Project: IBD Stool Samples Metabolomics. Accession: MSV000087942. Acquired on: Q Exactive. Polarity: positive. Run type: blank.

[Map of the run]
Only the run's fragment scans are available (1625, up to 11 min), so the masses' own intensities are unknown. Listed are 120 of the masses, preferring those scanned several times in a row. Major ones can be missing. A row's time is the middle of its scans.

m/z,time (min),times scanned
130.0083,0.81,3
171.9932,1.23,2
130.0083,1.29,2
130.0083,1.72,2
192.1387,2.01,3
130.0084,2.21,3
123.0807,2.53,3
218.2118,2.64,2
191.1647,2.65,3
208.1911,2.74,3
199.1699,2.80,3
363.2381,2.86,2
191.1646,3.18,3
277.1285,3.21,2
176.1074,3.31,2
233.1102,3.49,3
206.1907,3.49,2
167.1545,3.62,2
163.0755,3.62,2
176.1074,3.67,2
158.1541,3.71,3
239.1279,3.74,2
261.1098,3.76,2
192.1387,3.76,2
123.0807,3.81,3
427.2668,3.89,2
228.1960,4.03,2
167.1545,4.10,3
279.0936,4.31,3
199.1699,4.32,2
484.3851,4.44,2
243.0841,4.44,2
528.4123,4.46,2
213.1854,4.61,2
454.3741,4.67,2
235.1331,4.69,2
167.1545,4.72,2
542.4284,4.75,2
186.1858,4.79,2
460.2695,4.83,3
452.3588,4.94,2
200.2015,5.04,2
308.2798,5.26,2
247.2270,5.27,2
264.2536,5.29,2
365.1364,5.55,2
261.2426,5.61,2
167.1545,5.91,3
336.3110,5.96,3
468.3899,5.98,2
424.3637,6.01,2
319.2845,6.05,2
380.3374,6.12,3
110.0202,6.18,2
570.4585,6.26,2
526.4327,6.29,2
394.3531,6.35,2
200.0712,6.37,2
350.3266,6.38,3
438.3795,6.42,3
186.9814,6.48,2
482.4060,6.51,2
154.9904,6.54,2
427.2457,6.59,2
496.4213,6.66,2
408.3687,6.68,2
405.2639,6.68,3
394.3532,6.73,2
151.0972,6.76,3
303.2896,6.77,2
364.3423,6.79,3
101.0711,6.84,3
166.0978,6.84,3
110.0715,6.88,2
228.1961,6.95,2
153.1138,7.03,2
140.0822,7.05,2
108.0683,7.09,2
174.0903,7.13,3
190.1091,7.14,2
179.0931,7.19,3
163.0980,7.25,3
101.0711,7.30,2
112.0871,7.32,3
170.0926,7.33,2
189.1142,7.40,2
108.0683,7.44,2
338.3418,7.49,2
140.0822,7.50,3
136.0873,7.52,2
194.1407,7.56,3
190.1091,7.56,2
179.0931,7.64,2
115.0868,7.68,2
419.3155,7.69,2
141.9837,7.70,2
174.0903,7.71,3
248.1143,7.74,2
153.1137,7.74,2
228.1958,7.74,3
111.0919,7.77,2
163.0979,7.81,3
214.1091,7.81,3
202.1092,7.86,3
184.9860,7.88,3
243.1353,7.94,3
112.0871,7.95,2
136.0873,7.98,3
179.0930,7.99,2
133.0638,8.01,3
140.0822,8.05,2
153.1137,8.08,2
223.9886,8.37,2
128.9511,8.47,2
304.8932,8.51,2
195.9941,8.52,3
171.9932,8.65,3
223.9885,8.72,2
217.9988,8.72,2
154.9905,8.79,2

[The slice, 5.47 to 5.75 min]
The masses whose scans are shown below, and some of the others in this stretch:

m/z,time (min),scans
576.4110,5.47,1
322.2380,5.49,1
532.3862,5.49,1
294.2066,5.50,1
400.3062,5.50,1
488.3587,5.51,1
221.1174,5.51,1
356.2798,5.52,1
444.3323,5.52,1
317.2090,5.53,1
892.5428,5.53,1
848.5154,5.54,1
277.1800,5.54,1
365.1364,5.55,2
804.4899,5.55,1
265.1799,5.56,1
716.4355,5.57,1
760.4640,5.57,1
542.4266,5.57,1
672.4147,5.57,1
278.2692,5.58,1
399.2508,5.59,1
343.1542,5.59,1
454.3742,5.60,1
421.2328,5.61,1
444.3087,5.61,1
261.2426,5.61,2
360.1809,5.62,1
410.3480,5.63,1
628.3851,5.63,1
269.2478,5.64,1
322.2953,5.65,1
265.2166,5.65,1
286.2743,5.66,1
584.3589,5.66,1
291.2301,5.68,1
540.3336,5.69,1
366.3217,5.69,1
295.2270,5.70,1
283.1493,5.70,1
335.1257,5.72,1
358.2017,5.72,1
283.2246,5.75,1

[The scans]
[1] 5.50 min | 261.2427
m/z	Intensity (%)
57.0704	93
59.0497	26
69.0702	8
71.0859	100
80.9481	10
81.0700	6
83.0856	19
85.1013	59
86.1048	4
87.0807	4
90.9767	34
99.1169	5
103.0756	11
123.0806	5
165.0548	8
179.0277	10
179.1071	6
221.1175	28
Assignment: C15H33O3+; most likely C15H32O3 as [M+H]+. No structure assigned. Confidence 0.97.
Annotated peaks:
- 57.0704 = C4H9+
- 59.0497 = C3H7O+
- 69.0702 = C5H9+
- 71.0859 = C5H11+
- 81.0700 = C6H9+
- 83.0856 = C6H11+
- 85.1013 = C6H13+
- 87.0807 = C5H11O+
- 99.1169 = C7H15+
- 103.0756 = C5H11O2+

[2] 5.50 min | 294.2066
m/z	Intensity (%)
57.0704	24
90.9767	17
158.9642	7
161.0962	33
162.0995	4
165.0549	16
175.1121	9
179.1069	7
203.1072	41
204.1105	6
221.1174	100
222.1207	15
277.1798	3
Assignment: The ion is C17H28NO3+. Confidence 1.00.
Annotated peaks:
- 57.0704 = C4H9+
- 161.0962 = C11H13O+
- 165.0549 = C9H9O3+
- 175.1121 = C12H15O+
- 179.1069 = C11H15O2+
- 221.1174 = C13H17O3+ (loss of C4H11N)

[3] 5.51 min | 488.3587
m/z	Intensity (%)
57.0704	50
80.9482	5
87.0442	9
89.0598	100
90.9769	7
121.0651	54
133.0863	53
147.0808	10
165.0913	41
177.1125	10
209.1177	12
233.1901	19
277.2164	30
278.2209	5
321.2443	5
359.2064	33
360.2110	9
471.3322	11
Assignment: [M+NH4]+ of C26H46O7, probably CC(C)(C)CC(C)(C)c1ccc(OCCOCCOCCOCCOCCOCCO)cc1. Confidence 0.77.
Annotated peaks:
- 57.0704 = C4H9+ (*C(C)(C)C)
- 87.0442 = C4H7O2+
- 121.0651 = C8H9O+
- 147.0808 = C10H11O+
- 165.0913 = C10H13O2+
- 209.1177 = C12H17O3+
- 233.1901 = C16H25O+ (*CCOc1ccc(C(C)(C)CC(C)(C)C)cc1)
- 359.2064 = C18H31O7+ (*c1ccc(OCCOCCOCCOCCOCCOCCO)cc1)
- 471.3322 = C26H47O7+ (loss of NH3)
Candidates for C26H46O7 [M+NH4]+, with the chance of each:
- 0.77 CC(C)(C)CC(C)(C)c1ccc(OCCOCCOCCOCCOCCOCCO)cc1
- 0.23 not listed

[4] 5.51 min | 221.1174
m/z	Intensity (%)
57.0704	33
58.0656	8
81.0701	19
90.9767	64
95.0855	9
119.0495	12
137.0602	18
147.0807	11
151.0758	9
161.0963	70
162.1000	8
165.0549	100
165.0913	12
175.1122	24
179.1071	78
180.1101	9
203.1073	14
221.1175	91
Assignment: The ion is C13H17O3+. Confidence 1.00.
Annotated peaks:
- 57.0704 = C4H9+
- 81.0701 = C6H9+
- 95.0855 = C7H11+
- 119.0495 = C8H7O+
- 137.0602 = C8H9O2+ (loss of C5H8O)
- 147.0807 = C10H11O+ (loss of C3H6O2)
- 151.0758 = C9H11O2+ (loss of C4H6O)
- 161.0963 = C11H13O+ (loss of C2H4O2)
- 165.0549 = C9H9O3+ (loss of C4H8)
- 165.0913 = C10H13O2+ (loss of C3H4O)
- 175.1122 = C12H15O+ (loss of CH2O2)
- 179.1071 = C11H15O2+ (loss of C2H2O)
- 203.1073 = C13H15O2+ (loss of H2O)
- 221.1175 = C13H17O3+ (precursor)

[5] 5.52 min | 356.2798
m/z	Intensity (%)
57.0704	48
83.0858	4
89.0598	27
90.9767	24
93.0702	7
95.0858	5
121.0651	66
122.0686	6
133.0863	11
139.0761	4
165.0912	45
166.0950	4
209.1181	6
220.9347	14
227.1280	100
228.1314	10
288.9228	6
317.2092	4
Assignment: [M+NH4]+ of C20H34O4, probably CC(C)(C)CC(C)(C)c1ccc(OCCOCCOCCO)cc1. Confidence 0.71. Class: Benzene and substituted derivatives.
Annotated peaks:
- 57.0704 = C4H9+ (*C(C)(C)C)
- 83.0858 = C6H11+
- 93.0702 = C7H9+
- 95.0858 = C7H11+
- 121.0651 = C8H9O+
- 165.0912 = C10H13O2+
- 227.1280 = C12H19O4+ (*c1ccc(OCCOCCOCCO)cc1)
Candidates for C20H34O4 [M+NH4]+, with the chance of each:
- 0.71 CC(C)(C)CC(C)(C)c1ccc(OCCOCCOCCO)cc1
- 0.29 not listed

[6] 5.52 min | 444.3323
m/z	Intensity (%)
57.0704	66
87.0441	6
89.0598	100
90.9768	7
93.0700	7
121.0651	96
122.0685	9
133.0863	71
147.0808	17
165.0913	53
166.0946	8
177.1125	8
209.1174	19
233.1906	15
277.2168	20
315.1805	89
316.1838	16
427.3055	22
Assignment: [M+NH4]+ of C24H42O6, probably CC(C)(C)CC(C)(C)c1ccc(OCCOCCOCCOCCOCCO)cc1. Confidence 0.76. Class: Benzene and substituted derivatives.
Annotated peaks:
- 57.0704 = C4H9+ (*C(C)(C)C)
- 87.0441 = C4H7O2+
- 93.0700 = C7H9+
- 121.0651 = C8H9O+
- 147.0808 = C10H11O+
- 165.0913 = C10H13O2+
- 209.1174 = C12H17O3+
- 233.1906 = C16H25O+ (*CCOc1ccc(C(C)(C)CC(C)(C)C)cc1)
- 315.1805 = C16H27O6+ (*c1ccc(OCCOCCOCCOCCOCCO)cc1)
- 427.3055 = C24H43O6+ (loss of NH3)
Candidates for C24H42O6 [M+NH4]+, with the chance of each:
- 0.76 CC(C)(C)CC(C)(C)c1ccc(OCCOCCOCCOCCOCCO)cc1
- 0.24 not listed

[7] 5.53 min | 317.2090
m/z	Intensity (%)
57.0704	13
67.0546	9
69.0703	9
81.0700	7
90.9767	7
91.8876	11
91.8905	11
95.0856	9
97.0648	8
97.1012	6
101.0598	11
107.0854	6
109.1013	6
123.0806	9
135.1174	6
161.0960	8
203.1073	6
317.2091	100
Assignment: The ion is C18H30NaO3+. Another ion of the same compound would help confirm this. Confidence 0.98.
Annotated peaks:
- 57.0704 = C4H9+
- 67.0546 = C5H7+
- 69.0703 = C5H9+
- 81.0700 = C6H9+
- 95.0856 = C7H11+
- 97.0648 = C6H9O+
- 97.1012 = C7H13+
- 101.0598 = C5H9O2+
- 107.0854 = C8H11+
- 109.1013 = C8H13+
- 123.0806 = C8H11O+
- 135.1174 = C10H15+
- 161.0960 = C11H13O+
- 317.2091 = C18H30NaO3+ (precursor)

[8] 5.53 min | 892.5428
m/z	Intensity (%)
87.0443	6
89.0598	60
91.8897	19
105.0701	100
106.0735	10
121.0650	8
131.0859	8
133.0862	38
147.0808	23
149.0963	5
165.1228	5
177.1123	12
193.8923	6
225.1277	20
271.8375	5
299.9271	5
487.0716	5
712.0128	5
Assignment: C48H78NO14+; most likely C48H74O14 as [M+NH4]+. No structure assigned. Confidence 0.92.
Annotated peaks:
- 87.0443 = C4H7O2+
- 105.0701 = C8H9+
- 121.0650 = C8H9O+
- 131.0859 = C10H11+
- 147.0808 = C10H11O+
- 149.0963 = C10H13O+
- 225.1277 = C16H17O+

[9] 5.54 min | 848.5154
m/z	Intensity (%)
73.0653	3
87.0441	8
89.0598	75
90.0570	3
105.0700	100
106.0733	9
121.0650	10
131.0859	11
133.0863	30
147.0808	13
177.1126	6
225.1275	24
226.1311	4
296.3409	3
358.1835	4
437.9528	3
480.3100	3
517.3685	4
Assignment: C46H74NO13+; most likely C46H70O13 as [M+NH4]+. No structure assigned. Confidence 0.71.
Annotated peaks:
- 87.0441 = C4H7O2+
- 105.0700 = C8H9+
- 121.0650 = C8H9O+
- 131.0859 = C10H11+
- 147.0808 = C10H11O+
- 225.1275 = C16H17O+
- 517.3685 = C35H49O3+
Candidates for C46H70O13 [M+NH4]+, with the chance of each:
- 0.11 CC(OCCOCCOCCOCCOCCOCCOCCOCCOCCOCCOCCOCCOc1ccc(C(C)c2ccccc2)cc1)c1ccccc1 (in silico)
- 0.89 not listed

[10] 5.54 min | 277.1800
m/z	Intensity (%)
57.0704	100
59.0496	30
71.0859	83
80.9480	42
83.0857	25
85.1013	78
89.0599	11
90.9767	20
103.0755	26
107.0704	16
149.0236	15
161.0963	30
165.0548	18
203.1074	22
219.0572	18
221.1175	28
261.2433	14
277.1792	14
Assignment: The ion is C17H25O3+. Confidence 1.00.
Annotated peaks:
- 57.0704 = C4H9+
- 59.0496 = C3H7O+
- 71.0859 = C5H11+
- 83.0857 = C6H11+
- 85.1013 = C6H13+
- 103.0755 = C5H11O2+
- 107.0704 = C4H11O3+
- 149.0236 = C8H5O3+
- 161.0963 = C11H13O+
- 165.0548 = C9H9O3+
- 203.1074 = C13H15O2+ (loss of C4H10O)
- 221.1175 = C13H17O3+ (loss of C4H8)
- 277.1792 = C17H25O3+ (precursor)

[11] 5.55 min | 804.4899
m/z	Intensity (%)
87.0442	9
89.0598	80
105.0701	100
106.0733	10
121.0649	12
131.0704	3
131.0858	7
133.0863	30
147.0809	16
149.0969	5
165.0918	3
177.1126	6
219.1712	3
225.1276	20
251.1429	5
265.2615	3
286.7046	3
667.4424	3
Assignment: C44H70NO12+; most likely C44H66O12 as [M+NH4]+. No structure assigned. Confidence 0.71.
Annotated peaks:
- 87.0442 = C4H7O2+
- 105.0701 = C8H9+
- 121.0649 = C8H9O+
- 131.0858 = C10H11+
- 147.0809 = C10H11O+
- 149.0969 = C10H13O+
- 225.1276 = C16H17O+
- 251.1429 = C18H19O+

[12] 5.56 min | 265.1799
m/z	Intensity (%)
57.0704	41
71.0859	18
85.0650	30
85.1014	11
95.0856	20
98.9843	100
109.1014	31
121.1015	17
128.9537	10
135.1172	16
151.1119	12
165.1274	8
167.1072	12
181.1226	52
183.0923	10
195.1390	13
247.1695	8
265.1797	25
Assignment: The ion is C16H25O3+. Confidence 0.97.
Annotated peaks:
- 57.0704 = C4H9+
- 71.0859 = C5H11+
- 85.0650 = C5H9O+
- 85.1014 = C6H13+
- 95.0856 = C7H11+
- 109.1014 = C8H13+
- 121.1015 = C9H13+
- 135.1172 = C10H15+
- 151.1119 = C10H15O+
- 165.1274 = C11H17O+
- 167.1072 = C10H15O2+ (loss of C6H10O)
- 181.1226 = C11H17O2+ (loss of C5H8O)
- 195.1390 = C12H19O2+ (loss of C4H6O)
- 247.1695 = C16H23O2+ (loss of H2O)
- 265.1797 = C16H25O3+ (precursor)

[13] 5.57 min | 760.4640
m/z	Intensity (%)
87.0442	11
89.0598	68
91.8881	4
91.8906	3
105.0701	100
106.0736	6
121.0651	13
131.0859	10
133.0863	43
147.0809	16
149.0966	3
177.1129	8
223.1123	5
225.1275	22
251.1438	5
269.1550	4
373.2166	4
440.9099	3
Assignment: Fragments with one fitting formula: 133.0863 C6H13O3+, 131.0859 C10H11+, 121.0651 C8H9O+, 105.0701 C8H9+, 89.0598 C4H9O2+, 87.0442 C4H7O2+. Possible markers: 133.0863 (polyethylene glycol unit), 89.0598 (polyethylene glycol unit).

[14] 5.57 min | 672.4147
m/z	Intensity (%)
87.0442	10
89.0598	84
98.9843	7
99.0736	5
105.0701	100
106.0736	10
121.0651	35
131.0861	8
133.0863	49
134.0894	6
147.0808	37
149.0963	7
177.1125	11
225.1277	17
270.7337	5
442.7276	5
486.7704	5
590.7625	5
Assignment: Fragments with one fitting formula: 149.0963 C10H13O+, 133.0863 C6H13O3+, 131.0861 C10H11+, 121.0651 C8H9O+, 105.0701 C8H9+, 89.0598 C4H9O2+, 87.0442 C4H7O2+. Possible markers: 133.0863 (polyethylene glycol unit), 89.0598 (polyethylene glycol unit).

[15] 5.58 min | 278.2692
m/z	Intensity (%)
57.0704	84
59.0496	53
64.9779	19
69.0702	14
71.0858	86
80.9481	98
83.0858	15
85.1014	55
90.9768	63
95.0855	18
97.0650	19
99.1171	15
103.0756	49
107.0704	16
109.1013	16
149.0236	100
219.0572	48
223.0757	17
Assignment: Elutes with scan 1, and the two masses fit one molecule, C15H32O3, as [M+H]+ there and [M+NH4]+ here. The ion is then C15H36NO3+.
Annotated peaks:
- 57.0704 = C4H9+
- 59.0496 = C3H7O+
- 69.0702 = C5H9+
- 71.0858 = C5H11+
- 83.0858 = C6H11+
- 85.1014 = C6H13+
- 95.0855 = C7H11+
- 97.0650 = C6H9O+
- 99.1171 = C7H15+
- 103.0756 = C5H11O2+
- 107.0704 = C4H11O3+
- 109.1013 = C8H13+
Candidates for C15H32O3 [M+NH4]+, with the chance of each:
- 0.15 1-[2-(2-methoxyethoxy)ethoxy]decane, CCCCCCCCCCOCCOCCOC
- 0.85 not listed

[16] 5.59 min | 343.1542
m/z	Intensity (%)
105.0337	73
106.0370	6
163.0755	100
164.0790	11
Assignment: [M+H]+ of C20H22O5; best candidate, uncertain: Di(propylene glycol) dibenzoate, CC(COCC(C)OC(=O)c1ccccc1)OC(=O)c1ccccc1. Confidence 0.61.
Annotated peaks:
- 105.0337 = C7H5O+
- 163.0755 = C10H11O2+
Candidates for C20H22O5 [M+H]+, with the chance of each:
- 0.61 Di(propylene glycol) dibenzoate, CC(COCC(C)OC(=O)c1ccccc1)OC(=O)c1ccccc1
- 0.11 2-(2-benzoyloxypropoxy)propyl benzoate, CC(COC(=O)c1ccccc1)OCC(C)OC(=O)c1ccccc1
- 0.10 3-(3-benzoyloxypropoxy)propyl benzoate, O=C(OCCCOCCCOC(=O)c1ccccc1)c1ccccc1
- 0.09 2-(1-benzoyloxypropan-2-yloxy)propyl benzoate, CC(COC(=O)c1ccccc1)OC(C)COC(=O)c1ccccc1
- 0.09 not listed

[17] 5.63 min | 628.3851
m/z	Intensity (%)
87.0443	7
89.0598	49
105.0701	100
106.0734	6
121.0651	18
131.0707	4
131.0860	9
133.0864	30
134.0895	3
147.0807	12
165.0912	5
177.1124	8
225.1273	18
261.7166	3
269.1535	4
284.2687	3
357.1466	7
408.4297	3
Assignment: Candidate ion formulas, none certain: C36H54NO8+ 0.73. Assuming C36H54NO8+: fragment formulas: 269.1535 C18H21O2+, 225.1273 C16H17O+, 165.0912 C10H13O2+, 147.0807 C10H11O+, 131.0860 C10H11+, 131.0707 C6H11O3+, 121.0651 C8H9O+, 105.0701 C8H9+, 87.0443 C4H7O2+.

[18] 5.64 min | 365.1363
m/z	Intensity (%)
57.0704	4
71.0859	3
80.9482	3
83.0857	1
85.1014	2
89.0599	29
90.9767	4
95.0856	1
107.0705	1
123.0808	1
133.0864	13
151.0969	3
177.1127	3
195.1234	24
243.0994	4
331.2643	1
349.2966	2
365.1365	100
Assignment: Comes out with scan 16, and the two masses fit one molecule, C20H22O5, as [M+H]+ there and [M+Na]+ here. So this ion is probably C20H22NaO5+.
Annotated peaks:
- 57.0704 = C4H9+
- 71.0859 = C5H11+
- 85.1014 = C6H13+
- 95.0856 = C7H11+
- 107.0705 = C4H11O3+
- 123.0808 = C8H11O+
- 151.0969 = C6H15O4+
- 243.0994 = C13H16NaO3+
- 365.1365 = C20H22NaO5+ (precursor)

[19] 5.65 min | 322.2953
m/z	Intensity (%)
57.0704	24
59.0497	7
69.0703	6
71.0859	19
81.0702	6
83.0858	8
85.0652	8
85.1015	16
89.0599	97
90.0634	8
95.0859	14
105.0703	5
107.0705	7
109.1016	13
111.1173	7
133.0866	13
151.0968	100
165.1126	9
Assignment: Tentatively 2-[2-(2-undecoxyethoxy)ethoxy]ethanol, CCCCCCCCCCCOCCOCCOCCO or a related isomer (C17H36O4, [M+NH4]+). Confidence 0.69.
Annotated peaks:
- 57.0704 = C4H9+
- 59.0497 = C3H7O+
- 69.0703 = C5H9+
- 71.0859 = C5H11+
- 81.0702 = C6H9+
- 83.0858 = C6H11+
- 85.0652 = C5H9O+
- 85.1015 = C6H13+
- 95.0859 = C7H11+
- 105.0703 = C8H9+
- 107.0705 = C4H11O3+
- 109.1016 = C8H13+
- 111.1173 = C8H15+
- 151.0968 = C6H15O4+
- 165.1126 = C7H17O4+

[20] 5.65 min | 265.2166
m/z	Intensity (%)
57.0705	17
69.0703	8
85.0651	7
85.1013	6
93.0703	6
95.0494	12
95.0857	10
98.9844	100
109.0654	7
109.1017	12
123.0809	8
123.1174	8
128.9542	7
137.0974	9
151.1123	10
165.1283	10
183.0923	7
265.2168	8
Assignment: The ion is C17H29O2+. Some main peaks are unassigned, so the spectrum may be mixed.

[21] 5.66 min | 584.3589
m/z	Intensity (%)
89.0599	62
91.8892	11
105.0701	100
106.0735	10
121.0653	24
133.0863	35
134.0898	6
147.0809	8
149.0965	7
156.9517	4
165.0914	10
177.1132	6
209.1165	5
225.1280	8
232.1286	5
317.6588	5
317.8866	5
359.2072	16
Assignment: Candidate ion formulas, none certain: C34H50NO7+ 0.54. Assuming C34H50NO7+: assigned ions: 359.2072 C18H31O7+, 225.1280 C16H17O+, 165.0914 C10H13O2+, 149.0965 C10H13O+, 147.0809 C10H11O+, 121.0653 C8H9O+, 105.0701 C8H9+.

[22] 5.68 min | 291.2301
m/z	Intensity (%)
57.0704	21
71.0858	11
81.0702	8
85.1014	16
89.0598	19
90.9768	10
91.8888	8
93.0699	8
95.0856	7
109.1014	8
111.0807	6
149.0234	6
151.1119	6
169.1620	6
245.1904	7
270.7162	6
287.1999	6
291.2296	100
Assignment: C17H32NaO2+; most likely C17H32O2 as [M+Na]+. No structure assigned. Another ion of the same compound would help confirm this. Confidence 0.89.
Annotated peaks:
- 57.0704 = C4H9+
- 71.0858 = C5H11+
- 81.0702 = C6H9+
- 85.1014 = C6H13+
- 93.0699 = C7H9+
- 95.0856 = C7H11+
- 109.1014 = C8H13+
- 111.0807 = C7H11O+
- 151.1119 = C10H15O+
- 291.2296 = C17H32NaO2+ (precursor)

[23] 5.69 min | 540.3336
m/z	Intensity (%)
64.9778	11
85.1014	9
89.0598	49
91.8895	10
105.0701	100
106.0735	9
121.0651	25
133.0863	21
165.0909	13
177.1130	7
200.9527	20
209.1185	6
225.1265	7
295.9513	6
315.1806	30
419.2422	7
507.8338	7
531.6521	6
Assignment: Fragments with one fitting formula: 133.0863 C6H13O3+, 121.0651 C8H9O+, 105.0701 C8H9+, 89.0598 C4H9O2+, 85.1014 C6H13+. Possible markers: 133.0863 (polyethylene glycol unit), 89.0598 (polyethylene glycol unit).

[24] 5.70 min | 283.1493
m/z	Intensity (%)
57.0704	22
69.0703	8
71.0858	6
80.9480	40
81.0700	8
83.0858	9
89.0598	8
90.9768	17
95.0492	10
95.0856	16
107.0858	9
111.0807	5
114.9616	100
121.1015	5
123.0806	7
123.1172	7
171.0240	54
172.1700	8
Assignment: C12H28O3PS+; most likely C12H27O3PS as [M+H]+. No structure assigned. Confidence 0.76.
Annotated peaks:
- 57.0704 = C4H9+
- 69.0703 = C5H9+
- 71.0858 = C5H11+
- 81.0700 = C6H9+
- 83.0858 = C6H11+
- 95.0856 = C7H11+
- 107.0858 = C8H11+
- 114.9616 = H4O3PS+
- 121.1015 = C9H13+
- 123.1172 = C9H15+
- 171.0240 = C4H12O3PS+

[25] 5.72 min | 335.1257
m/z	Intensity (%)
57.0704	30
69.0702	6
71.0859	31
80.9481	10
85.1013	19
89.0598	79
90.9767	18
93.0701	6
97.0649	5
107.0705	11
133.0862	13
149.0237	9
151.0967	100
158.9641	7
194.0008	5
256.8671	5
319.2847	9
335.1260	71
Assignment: The ion is C19H20NaO4+. Another ion of the same compound would help confirm this. Confidence 0.93.
Annotated peaks:
- 57.0704 = C4H9+
- 69.0702 = C5H9+
- 71.0859 = C5H11+
- 85.1013 = C6H13+
- 93.0701 = C7H9+
- 97.0649 = C6H9O+
- 107.0705 = C4H11O3+
- 149.0237 = C8H5O3+
- 335.1260 = C19H20NaO4+ (precursor)

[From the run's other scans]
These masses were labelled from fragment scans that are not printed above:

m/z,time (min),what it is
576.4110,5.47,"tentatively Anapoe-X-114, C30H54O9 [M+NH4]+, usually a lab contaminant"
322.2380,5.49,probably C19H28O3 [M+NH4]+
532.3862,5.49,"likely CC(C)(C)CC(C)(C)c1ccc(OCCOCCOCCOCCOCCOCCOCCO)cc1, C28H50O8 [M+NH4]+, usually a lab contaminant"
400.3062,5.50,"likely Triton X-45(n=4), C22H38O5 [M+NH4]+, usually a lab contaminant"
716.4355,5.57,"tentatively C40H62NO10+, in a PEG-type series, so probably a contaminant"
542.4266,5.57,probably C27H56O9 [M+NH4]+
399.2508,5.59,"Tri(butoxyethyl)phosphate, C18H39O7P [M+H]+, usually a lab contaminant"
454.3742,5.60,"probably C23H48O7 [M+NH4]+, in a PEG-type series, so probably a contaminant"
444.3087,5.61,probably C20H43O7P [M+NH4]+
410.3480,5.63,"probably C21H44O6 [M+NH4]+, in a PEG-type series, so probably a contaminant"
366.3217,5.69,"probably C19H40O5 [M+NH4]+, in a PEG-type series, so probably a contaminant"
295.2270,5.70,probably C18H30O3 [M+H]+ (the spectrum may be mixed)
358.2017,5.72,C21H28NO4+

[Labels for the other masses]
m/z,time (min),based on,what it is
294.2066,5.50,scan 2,C17H28NO3+
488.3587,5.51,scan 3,"likely CC(C)(C)CC(C)(C)c1ccc(OCCOCCOCCOCCOCCOCCO)cc1, C26H46O7 [M+NH4]+, usually a lab contaminant"
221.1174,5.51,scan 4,C13H17O3+
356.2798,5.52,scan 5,"likely CC(C)(C)CC(C)(C)c1ccc(OCCOCCOCCO)cc1, C20H34O4 [M+NH4]+, usually a lab contaminant"
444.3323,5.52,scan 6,"likely CC(C)(C)CC(C)(C)c1ccc(OCCOCCOCCOCCOCCO)cc1, C24H42O6 [M+NH4]+, usually a lab contaminant"
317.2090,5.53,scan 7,probably C18H30NaO3+
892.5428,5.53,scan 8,"probably C48H74O14 [M+NH4]+, in a PEG-type series, so probably a contaminant"
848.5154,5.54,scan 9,"probably C46H70O13 [M+NH4]+, in a PEG-type series, so probably a contaminant"
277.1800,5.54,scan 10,C17H25O3+
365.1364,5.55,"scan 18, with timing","probably [M+Na]+ of the molecule that gives 343.1542 (tentatively Di(propylene glycol) dibenzoate), usually a lab contaminant"
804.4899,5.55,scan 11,"probably C44H66O12 [M+NH4]+, in a PEG-type series, so probably a contaminant"
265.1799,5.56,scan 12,C16H25O3+
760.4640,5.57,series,"likely a PEG-type polymer or detergent, in a series 44.026 Da apart in neutral mass"
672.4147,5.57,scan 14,unlabelled
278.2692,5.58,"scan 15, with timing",probably [M+NH4]+ of the molecule that gives 261.2426 (C15H32O3)
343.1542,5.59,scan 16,"tentatively Di(propylene glycol) dibenzoate, C20H22O5 [M+H]+, usually a lab contaminant"
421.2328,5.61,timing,"probably [M+Na]+ of the molecule that gives 399.2508 (Tri(butoxyethyl)phosphate), usually a lab contaminant"
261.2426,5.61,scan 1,probably C15H32O3 [M+H]+
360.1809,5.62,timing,"probably [M+NH4]+ of the molecule that gives 343.1542 (tentatively Di(propylene glycol) dibenzoate), usually a lab contaminant"
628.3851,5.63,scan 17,unlabelled
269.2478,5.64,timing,probably [M+H]+ of the molecule that gives 291.2301 (C17H32O2)
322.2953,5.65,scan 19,"tentatively 2-[2-(2-undecoxyethoxy)ethoxy]ethanol or an isomer, C17H36O4 [M+NH4]+, usually a lab contaminant"
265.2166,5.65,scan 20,probably C17H29O2+ (the spectrum may be mixed)
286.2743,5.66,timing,probably [M+NH4]+ of the molecule that gives 291.2301 (C17H32O2)
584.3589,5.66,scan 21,unlabelled
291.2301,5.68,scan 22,probably C17H32O2 [M+Na]+
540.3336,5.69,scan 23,unlabelled
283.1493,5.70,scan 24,probably C12H27O3PS [M+H]+
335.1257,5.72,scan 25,probably C19H20NaO4+
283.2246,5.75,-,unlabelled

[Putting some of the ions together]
- At 5.59 min, 2 masses probably come from one molecule, Tri(butoxyethyl)phosphate (C18H39O7P), usually a lab contaminant: 399.2508 [M+H]+ and 421.2328 [M+Na]+.
- At 5.59 min, 3 masses probably come from one molecule, tentatively Di(propylene glycol) dibenzoate (C20H22O5), usually a lab contaminant: 343.1542 [M+H]+, 365.1364 [M+Na]+ and 360.1809 [M+NH4]+.
- At 5.61 min, 2 masses probably come from one molecule, C15H32O3: 261.2426 [M+H]+ and 278.2692 [M+NH4]+.
- At 5.68 min, 3 masses probably come from one molecule, C17H32O2: 291.2301 [M+Na]+, 269.2478 [M+H]+ and 286.2743 [M+NH4]+.